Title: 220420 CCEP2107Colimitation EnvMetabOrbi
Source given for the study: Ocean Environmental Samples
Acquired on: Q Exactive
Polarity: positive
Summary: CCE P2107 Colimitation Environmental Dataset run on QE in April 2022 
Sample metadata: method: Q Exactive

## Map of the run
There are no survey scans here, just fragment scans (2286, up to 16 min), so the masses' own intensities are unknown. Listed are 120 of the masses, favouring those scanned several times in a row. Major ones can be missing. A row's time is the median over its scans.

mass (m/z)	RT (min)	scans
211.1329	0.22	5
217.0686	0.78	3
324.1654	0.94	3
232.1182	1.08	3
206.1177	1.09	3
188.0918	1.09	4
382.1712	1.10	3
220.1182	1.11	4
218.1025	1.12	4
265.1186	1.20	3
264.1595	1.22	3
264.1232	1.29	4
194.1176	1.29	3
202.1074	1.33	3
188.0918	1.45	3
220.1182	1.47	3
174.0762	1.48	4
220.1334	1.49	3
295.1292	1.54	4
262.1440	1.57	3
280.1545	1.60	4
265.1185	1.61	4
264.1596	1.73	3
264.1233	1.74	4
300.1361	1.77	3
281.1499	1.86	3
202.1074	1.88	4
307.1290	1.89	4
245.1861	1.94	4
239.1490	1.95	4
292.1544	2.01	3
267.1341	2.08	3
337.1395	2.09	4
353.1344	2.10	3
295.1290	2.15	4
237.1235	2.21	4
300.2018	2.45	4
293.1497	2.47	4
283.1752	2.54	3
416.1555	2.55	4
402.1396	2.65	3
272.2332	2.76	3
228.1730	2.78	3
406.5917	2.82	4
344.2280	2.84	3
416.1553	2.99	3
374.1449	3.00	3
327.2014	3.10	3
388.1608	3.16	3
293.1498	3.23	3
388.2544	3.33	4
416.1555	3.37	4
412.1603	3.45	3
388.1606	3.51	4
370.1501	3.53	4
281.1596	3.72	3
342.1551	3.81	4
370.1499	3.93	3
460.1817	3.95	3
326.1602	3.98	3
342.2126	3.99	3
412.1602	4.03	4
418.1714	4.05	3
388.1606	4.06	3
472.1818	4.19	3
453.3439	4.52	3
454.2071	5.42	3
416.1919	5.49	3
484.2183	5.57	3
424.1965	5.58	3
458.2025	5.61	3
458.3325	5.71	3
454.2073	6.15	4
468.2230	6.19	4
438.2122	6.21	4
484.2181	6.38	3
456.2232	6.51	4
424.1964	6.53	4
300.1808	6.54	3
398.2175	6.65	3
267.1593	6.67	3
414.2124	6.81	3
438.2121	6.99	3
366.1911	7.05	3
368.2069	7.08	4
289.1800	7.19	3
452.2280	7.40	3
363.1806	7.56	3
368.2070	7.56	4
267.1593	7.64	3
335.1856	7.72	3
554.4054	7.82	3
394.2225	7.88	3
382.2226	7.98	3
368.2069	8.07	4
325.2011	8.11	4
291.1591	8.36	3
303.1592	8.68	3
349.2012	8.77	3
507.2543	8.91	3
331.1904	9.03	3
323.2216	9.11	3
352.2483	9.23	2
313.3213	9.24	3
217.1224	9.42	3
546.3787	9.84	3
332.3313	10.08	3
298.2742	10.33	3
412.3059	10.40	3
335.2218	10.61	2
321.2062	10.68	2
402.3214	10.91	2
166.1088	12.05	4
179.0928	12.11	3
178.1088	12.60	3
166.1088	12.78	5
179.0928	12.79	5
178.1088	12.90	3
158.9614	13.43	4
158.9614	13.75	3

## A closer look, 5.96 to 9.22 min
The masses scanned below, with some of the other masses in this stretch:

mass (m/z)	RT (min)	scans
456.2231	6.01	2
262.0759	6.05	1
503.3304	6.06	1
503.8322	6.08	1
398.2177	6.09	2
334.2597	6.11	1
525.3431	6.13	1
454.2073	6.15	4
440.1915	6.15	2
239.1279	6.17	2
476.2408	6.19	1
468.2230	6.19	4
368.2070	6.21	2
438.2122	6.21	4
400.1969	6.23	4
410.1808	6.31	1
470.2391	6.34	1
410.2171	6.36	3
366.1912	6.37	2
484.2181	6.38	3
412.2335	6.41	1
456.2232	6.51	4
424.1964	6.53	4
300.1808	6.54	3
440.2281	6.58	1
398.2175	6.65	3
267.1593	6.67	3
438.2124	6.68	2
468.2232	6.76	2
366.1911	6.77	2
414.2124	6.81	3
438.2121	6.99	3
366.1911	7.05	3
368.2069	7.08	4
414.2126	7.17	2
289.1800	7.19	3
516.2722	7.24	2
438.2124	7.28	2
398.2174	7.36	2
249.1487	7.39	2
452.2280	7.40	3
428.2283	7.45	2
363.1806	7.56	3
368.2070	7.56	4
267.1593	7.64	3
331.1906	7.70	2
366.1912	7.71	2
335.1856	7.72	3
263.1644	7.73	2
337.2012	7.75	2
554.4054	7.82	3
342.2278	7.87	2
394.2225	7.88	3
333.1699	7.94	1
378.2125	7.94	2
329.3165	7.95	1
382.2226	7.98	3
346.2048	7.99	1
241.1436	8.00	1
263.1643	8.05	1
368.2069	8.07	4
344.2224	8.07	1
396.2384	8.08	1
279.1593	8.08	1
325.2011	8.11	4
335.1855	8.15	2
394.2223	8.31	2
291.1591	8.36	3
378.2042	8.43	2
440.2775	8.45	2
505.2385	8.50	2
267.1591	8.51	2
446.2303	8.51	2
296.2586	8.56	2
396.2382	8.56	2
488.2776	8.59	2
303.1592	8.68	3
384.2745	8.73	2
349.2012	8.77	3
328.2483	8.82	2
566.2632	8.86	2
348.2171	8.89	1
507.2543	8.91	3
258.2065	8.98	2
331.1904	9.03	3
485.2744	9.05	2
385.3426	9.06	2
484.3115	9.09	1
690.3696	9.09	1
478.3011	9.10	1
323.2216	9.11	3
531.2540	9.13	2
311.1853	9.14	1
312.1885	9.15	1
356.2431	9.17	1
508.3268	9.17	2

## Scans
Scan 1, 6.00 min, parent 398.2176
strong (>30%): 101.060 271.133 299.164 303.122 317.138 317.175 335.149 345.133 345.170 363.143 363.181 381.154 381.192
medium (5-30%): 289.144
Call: Mass differences fit H2O + NH3 to 363.181. Fragments: 363.181 C20H27O6+, 335.149 C18H23O6+. Likely formula C20H28O7 ([M+NH4]+, ion C20H32NO7+). Estimated probability 0.99.

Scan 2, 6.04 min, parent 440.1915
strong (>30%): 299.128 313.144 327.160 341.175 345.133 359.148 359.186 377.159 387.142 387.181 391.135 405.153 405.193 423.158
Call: Assigned product ions: 377.159 C20H25O7+, 359.148 C20H23O6+, 345.133 C19H21O6+, 327.160 C20H23O4+, 313.144 C19H21O4+, 299.128 C18H19O4+. Likely formula C21H26O9 ([M+NH4]+, ion C21H30NO9+). Estimated probability 0.94.

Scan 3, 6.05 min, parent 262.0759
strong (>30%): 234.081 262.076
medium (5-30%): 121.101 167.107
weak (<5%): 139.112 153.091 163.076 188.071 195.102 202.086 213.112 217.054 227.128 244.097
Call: Likely metal adduct ion. Estimated probability 0.50.

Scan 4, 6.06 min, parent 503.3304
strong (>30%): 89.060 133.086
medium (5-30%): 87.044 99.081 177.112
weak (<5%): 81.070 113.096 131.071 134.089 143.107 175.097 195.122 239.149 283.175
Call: By mass alone: 133.086 C6H13O3+, 99.081 C6H11O+, 89.060 C4H9O2+, 87.044 C4H7O2+. Commonly read as 133.086 (polyethylene glycol unit), 89.060 (polyethylene glycol unit), though other structures fit. No confident formula. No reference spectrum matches.

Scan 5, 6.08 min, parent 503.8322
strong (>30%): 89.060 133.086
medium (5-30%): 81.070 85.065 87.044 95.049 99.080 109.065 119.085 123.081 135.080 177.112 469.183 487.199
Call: By mass alone: 133.086 C6H13O3+, 109.065 C7H9O+, 99.080 C6H11O+, 89.060 C4H9O2+, 87.044 C4H7O2+. Commonly read as 133.086 (polyethylene glycol unit), 89.060 (polyethylene glycol unit), though other structures fit. No confident formula. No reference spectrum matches.

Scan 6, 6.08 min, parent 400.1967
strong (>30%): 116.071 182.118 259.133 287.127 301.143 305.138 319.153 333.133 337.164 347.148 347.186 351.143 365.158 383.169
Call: Mass differences fit NH3 to 383.169. Assigned ions: 319.153 C18H23O5+, 305.138 C17H21O5+, 287.127 C17H19O4+. Composition C19H30NO8+; not identified further. Estimated probability 1.00.

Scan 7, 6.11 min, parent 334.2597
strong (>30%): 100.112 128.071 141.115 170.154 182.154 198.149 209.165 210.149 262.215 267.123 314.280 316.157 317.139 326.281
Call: By mass alone: 170.154 C10H20NO+, 128.071 C6H10NO2+, 100.112 C6H14N+. Formula candidates: C17H36NO5+ 0.10. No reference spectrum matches.

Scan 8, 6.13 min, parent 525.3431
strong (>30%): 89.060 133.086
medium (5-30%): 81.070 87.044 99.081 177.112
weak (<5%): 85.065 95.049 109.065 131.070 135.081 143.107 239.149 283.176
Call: Formula candidates: C29H49O8+ 0.60. Under C29H49O8+: fragment formulas: 131.070 C6H11O3+, 99.081 C6H11O+, 87.044 C4H7O2+, 81.070 C6H9+. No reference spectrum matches.

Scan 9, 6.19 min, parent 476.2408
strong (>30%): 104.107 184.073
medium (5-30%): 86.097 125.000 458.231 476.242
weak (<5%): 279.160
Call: A weak lead: LPC 14:4;O, C22H38NO8P, [M+H]+. This scan alone may not settle the call. Estimated probability 0.51.

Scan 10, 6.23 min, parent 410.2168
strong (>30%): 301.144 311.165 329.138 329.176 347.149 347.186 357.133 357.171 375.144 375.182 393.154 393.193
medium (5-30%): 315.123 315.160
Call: Peaks explained: 357.171 C21H25O5+, 329.176 C20H25O4+, 329.138 C19H21O5+. Likely formula C21H28O7 ([M+NH4]+, ion C21H32NO7+). Estimated probability 0.98.

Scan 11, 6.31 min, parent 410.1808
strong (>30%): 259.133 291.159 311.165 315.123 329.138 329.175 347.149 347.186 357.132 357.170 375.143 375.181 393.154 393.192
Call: Mass differences fit NH3 to 393.154, H2O + NH3 to 375.143. Fragment formulas: 393.154 C20H25O8+, 375.143 C20H23O7+, 347.149 C19H23O6+, 329.138 C19H21O5+, 291.159 C17H23O4+, 259.133 C16H19O3+. Likely formula C20H24O8 ([M+NH4]+, ion C20H28NO8+). Estimated probability 0.94.

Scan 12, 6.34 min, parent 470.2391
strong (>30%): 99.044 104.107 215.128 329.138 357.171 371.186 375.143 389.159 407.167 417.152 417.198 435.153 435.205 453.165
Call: Peaks explained: 375.143 C20H23O7+, 371.186 C22H27O5+, 357.171 C21H25O5+, 215.128 C11H19O4+, 99.044 C5H7O2+. Ion formula probably C23H36NO9+. Estimated probability 0.86.

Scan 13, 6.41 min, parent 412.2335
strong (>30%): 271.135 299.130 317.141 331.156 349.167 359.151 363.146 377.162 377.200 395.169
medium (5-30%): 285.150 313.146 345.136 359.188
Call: Composition C21H34NO7+; not identified further. This scan alone may not settle the call.

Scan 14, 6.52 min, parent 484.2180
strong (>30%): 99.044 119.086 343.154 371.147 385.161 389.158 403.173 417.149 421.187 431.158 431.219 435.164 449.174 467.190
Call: Composition C23H34NO10+; not identified further. This scan alone may not settle the call.

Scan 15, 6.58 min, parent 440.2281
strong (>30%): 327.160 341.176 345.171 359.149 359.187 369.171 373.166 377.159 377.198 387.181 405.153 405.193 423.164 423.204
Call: Assigned ions: 387.181 C22H27O6+, 377.159 C20H25O7+, 359.187 C21H27O5+, 359.149 C20H23O6+, 341.176 C21H25O4+, 327.160 C20H23O4+. Likely formula C22H30O8 ([M+NH4]+, ion C22H34NO8+). Estimated probability 0.97.

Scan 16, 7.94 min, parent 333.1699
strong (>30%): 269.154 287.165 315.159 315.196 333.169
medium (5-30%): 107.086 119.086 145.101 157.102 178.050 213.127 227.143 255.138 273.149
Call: Composition C19H25O5+; not identified further. Estimated probability 1.00.

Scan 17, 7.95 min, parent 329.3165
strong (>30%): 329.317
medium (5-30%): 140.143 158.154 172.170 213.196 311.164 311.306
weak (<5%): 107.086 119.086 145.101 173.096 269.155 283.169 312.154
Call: Likely formula C19H40N2O2 ([M+H]+, ion C19H41N2O2+). Estimated probability 0.89.

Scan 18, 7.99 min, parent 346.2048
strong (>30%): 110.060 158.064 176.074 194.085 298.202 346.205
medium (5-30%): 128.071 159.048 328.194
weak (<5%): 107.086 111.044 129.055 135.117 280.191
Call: Fragment formulas: 298.202 C16H28NO4+, 194.085 C7H16NO3S+, 176.074 C7H14NO2S+. Ion formula probably C17H32NO4S+. Estimated probability 0.87.

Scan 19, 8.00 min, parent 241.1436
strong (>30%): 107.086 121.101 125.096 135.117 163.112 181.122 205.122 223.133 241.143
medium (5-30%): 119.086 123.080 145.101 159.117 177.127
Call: Peaks explained: 205.122 C13H17O2+, 181.122 C11H17O2+, 163.112 C11H15O+, 135.117 C10H15+, 125.096 C8H13O+, 121.101 C9H13+. Likely formula C13H20O4 ([M+H]+, ion C13H21O4+). Estimated probability 0.96.

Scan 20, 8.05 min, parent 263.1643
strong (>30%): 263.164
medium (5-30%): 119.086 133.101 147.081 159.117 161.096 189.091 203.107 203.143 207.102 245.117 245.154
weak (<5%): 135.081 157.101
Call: Composition C16H23O3+; not identified further. Estimated probability 1.00.

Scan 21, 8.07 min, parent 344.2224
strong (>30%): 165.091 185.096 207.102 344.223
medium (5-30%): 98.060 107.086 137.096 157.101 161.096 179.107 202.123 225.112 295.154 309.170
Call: Fragment formulas: 207.102 C12H15O3+, 185.096 C13H13O+, 165.091 C10H13O2+, 98.060 C5H8NO+. Likely formula C21H29NO3 ([M+H]+, ion C21H30NO3+). Estimated probability 0.71.

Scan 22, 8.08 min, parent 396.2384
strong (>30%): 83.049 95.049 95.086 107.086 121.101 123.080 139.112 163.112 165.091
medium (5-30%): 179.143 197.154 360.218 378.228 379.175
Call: Fragments: 165.091 C10H13O2+, 95.049 C6H7O+, 83.049 C5H7O+. Composition C21H34NO6+; not identified further. Estimated probability 1.00.

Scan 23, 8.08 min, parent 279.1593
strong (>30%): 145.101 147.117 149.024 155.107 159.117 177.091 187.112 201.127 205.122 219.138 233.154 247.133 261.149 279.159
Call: Fragments: 261.149 C16H21O3+, 155.107 C9H15O2+. Likely formula C16H22O4 ([M+H]+, ion C16H23O4+). Estimated probability 0.86.

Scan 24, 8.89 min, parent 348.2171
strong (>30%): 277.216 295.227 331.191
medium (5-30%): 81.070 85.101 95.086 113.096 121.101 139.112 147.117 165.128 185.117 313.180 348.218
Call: Mass differences fit NH3 to 331.191, H2O + NH3 to 313.180. Assigned product ions: 331.191 C20H27O4+, 313.180 C20H25O3+, 277.216 C18H29O2+, 95.086 C7H11+. Likely formula C20H26O4 ([M+NH4]+, ion C20H30NO4+). Estimated probability 0.95.

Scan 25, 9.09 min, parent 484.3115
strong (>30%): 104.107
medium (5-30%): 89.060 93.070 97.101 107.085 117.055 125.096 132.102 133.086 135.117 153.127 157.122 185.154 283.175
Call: Assigned ions: 185.154 C11H21O2+, 132.102 C6H14NO2+, 104.107 C5H14NO+. Ion formula probably C22H46NO10+. Estimated probability 0.56.

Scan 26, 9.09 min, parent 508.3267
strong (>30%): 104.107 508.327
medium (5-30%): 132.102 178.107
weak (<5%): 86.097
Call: Peaks explained: 178.107 C7H16NO4+, 132.102 C6H14NO2+, 104.107 C5H14NO+, 86.097 C5H12N+. [M+H]+ of C28H45NO7; probably CCC=CCC=CCC=CCC=CCC=CCC(=O)OCC(O)COC(OCC[N+](C)(C)C)C(=O)[O-] or a near isomer. Estimated probability 0.71.

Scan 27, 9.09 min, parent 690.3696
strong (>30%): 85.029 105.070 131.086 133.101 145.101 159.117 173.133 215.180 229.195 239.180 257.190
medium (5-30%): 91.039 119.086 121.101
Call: Fragment formulas: 257.190 C18H25O+, 239.180 C18H23+, 229.195 C17H25+, 215.180 C16H23+, 173.133 C13H17+, 159.117 C12H15+. Ion formula probably C33H56NO14+.

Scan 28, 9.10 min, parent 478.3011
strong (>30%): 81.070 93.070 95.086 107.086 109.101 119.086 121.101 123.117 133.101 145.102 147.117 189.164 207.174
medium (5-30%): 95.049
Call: Likely formula C23H40O9 ([M+NH4]+, ion C23H44NO9+). This scan alone may not settle the call. Estimated probability 0.76.

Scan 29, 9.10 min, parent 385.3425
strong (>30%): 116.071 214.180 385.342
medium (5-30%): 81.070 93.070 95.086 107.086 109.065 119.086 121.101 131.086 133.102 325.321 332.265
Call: Formula candidates: C22H45N2O3+ 0.80. The first would be C22H44N2O3 as [M+H]+. Under C22H45N2O3+: fragment formulas: 214.180 C12H24NO2+, 121.101 C9H13+, 116.071 C5H10NO2+, 95.086 C7H11+. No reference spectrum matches.

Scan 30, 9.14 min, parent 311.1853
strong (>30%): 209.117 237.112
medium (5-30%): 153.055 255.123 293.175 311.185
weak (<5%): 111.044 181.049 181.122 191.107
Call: Mass differences fit C4H8 to 255.123. Peaks explained: 237.112 C13H17O4+, 209.117 C12H17O3+. Ion formula probably C17H27O5+. Estimated probability 0.83.

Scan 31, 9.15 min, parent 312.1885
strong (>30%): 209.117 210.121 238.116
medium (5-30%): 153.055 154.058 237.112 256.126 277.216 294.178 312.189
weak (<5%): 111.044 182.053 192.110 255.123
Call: Mass differences fit C4H8 to 256.126. Ion formula probably C17H27O5+. What was isolated is the M+1 isotope of that ion.

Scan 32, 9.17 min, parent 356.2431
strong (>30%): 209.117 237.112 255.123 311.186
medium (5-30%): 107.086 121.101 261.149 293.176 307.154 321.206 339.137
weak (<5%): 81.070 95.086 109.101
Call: Mass differences fit C2H7N to 311.186. Ion formula probably C19H34NO5+. Estimated probability 0.76.

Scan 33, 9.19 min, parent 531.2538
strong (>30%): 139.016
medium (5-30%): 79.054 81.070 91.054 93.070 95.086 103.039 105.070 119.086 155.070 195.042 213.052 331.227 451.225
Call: By mass alone: 119.086 C9H11+, 105.070 C8H9+, 93.070 C7H9+, 91.054 C7H7+, 79.054 C6H7+. Commonly read as 91.054 (benzyl or tropylium), though other structures fit. No confident formula. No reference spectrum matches.

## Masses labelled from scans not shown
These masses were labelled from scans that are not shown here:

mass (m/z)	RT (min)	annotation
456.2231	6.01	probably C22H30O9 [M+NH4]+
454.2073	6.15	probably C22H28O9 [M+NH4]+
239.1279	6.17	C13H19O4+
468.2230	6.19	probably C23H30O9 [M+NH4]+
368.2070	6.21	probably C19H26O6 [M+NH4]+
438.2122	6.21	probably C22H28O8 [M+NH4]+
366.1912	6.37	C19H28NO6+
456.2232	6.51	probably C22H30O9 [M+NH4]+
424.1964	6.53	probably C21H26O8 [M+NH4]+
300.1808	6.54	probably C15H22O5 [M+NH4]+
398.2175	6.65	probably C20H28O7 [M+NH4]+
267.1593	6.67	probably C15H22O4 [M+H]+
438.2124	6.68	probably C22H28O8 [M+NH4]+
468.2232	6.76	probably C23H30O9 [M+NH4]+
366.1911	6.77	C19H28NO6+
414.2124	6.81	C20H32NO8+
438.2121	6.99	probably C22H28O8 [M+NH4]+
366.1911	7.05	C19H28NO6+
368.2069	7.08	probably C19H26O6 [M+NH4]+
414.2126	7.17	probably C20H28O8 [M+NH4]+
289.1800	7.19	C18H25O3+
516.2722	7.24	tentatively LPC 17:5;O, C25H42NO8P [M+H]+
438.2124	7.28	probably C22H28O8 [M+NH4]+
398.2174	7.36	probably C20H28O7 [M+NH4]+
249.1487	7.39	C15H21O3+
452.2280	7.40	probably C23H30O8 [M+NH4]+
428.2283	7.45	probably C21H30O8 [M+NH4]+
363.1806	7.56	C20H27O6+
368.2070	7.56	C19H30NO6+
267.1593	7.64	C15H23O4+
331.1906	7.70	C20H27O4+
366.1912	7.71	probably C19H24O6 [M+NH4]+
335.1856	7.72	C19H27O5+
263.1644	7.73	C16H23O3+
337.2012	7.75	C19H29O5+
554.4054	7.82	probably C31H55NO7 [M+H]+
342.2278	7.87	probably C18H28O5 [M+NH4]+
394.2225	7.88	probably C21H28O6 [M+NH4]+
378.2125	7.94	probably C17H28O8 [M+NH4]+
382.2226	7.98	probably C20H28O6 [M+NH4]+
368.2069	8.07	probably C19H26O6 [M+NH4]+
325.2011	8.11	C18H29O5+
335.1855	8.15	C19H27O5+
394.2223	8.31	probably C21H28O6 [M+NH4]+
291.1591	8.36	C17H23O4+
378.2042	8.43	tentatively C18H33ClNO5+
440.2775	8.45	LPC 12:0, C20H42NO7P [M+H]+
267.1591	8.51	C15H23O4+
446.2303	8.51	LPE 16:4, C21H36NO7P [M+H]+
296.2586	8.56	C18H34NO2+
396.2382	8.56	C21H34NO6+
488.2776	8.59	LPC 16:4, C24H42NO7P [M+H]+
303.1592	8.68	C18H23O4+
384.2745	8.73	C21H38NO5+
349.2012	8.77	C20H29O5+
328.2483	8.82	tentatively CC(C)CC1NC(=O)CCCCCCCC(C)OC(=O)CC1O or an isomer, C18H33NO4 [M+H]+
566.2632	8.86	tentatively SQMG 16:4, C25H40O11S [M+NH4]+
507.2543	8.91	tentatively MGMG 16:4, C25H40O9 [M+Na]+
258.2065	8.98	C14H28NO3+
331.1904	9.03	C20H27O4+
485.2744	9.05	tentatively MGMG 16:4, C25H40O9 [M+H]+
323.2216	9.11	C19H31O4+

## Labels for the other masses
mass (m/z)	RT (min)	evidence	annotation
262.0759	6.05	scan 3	probably a metal adduct ion
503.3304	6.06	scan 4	no label
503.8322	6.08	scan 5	no label
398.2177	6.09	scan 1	probably C20H28O7 [M+NH4]+
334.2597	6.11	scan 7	no label
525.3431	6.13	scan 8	no label
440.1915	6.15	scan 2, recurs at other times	probably C21H26O9 [M+NH4]+ (perhaps background, or a peak's tail)
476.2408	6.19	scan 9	tentatively LPC 14:4;O, C22H38NO8P [M+H]+
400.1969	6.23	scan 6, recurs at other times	C19H30NO8+ (perhaps background, or a peak's tail)
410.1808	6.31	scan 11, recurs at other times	probably C20H24O8 [M+NH4]+ (perhaps background, or a peak's tail)
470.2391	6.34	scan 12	tentatively C23H36NO9+
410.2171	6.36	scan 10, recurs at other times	probably C21H28O7 [M+NH4]+ (perhaps background, or a peak's tail)
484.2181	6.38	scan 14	probably C23H34NO10+
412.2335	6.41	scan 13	probably C21H34NO7+
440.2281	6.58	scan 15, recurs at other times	probably C22H30O8 [M+NH4]+ (perhaps background, or a peak's tail)
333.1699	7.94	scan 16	C19H25O5+
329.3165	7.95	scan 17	probably C19H40N2O2 [M+H]+
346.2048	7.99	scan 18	tentatively C17H32NO4S+
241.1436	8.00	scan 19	probably C13H20O4 [M+H]+
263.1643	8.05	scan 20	C16H23O3+
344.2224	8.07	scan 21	probably C21H29NO3 [M+H]+
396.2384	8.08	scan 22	C21H34NO6+
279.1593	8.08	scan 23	probably C16H22O4 [M+H]+
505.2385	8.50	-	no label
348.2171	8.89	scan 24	probably C20H26O4 [M+NH4]+
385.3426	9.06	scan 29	no label
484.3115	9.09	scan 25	tentatively C22H46NO10+
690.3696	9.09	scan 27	tentatively C33H56NO14+
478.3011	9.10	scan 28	probably C23H40O9 [M+NH4]+
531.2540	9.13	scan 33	no label
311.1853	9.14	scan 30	tentatively C17H27O5+
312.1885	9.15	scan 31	perhaps an isotope peak of C17H27O5+
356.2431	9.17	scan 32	tentatively C19H34NO5+
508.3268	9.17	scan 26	likely CCC=CCC=CCC=CCC=CCC=CCC(=O)OCC(O)COC(OCC[N+](C)(C)C)C(=O)[O-] or an isomer, C28H45NO7 [M+H]+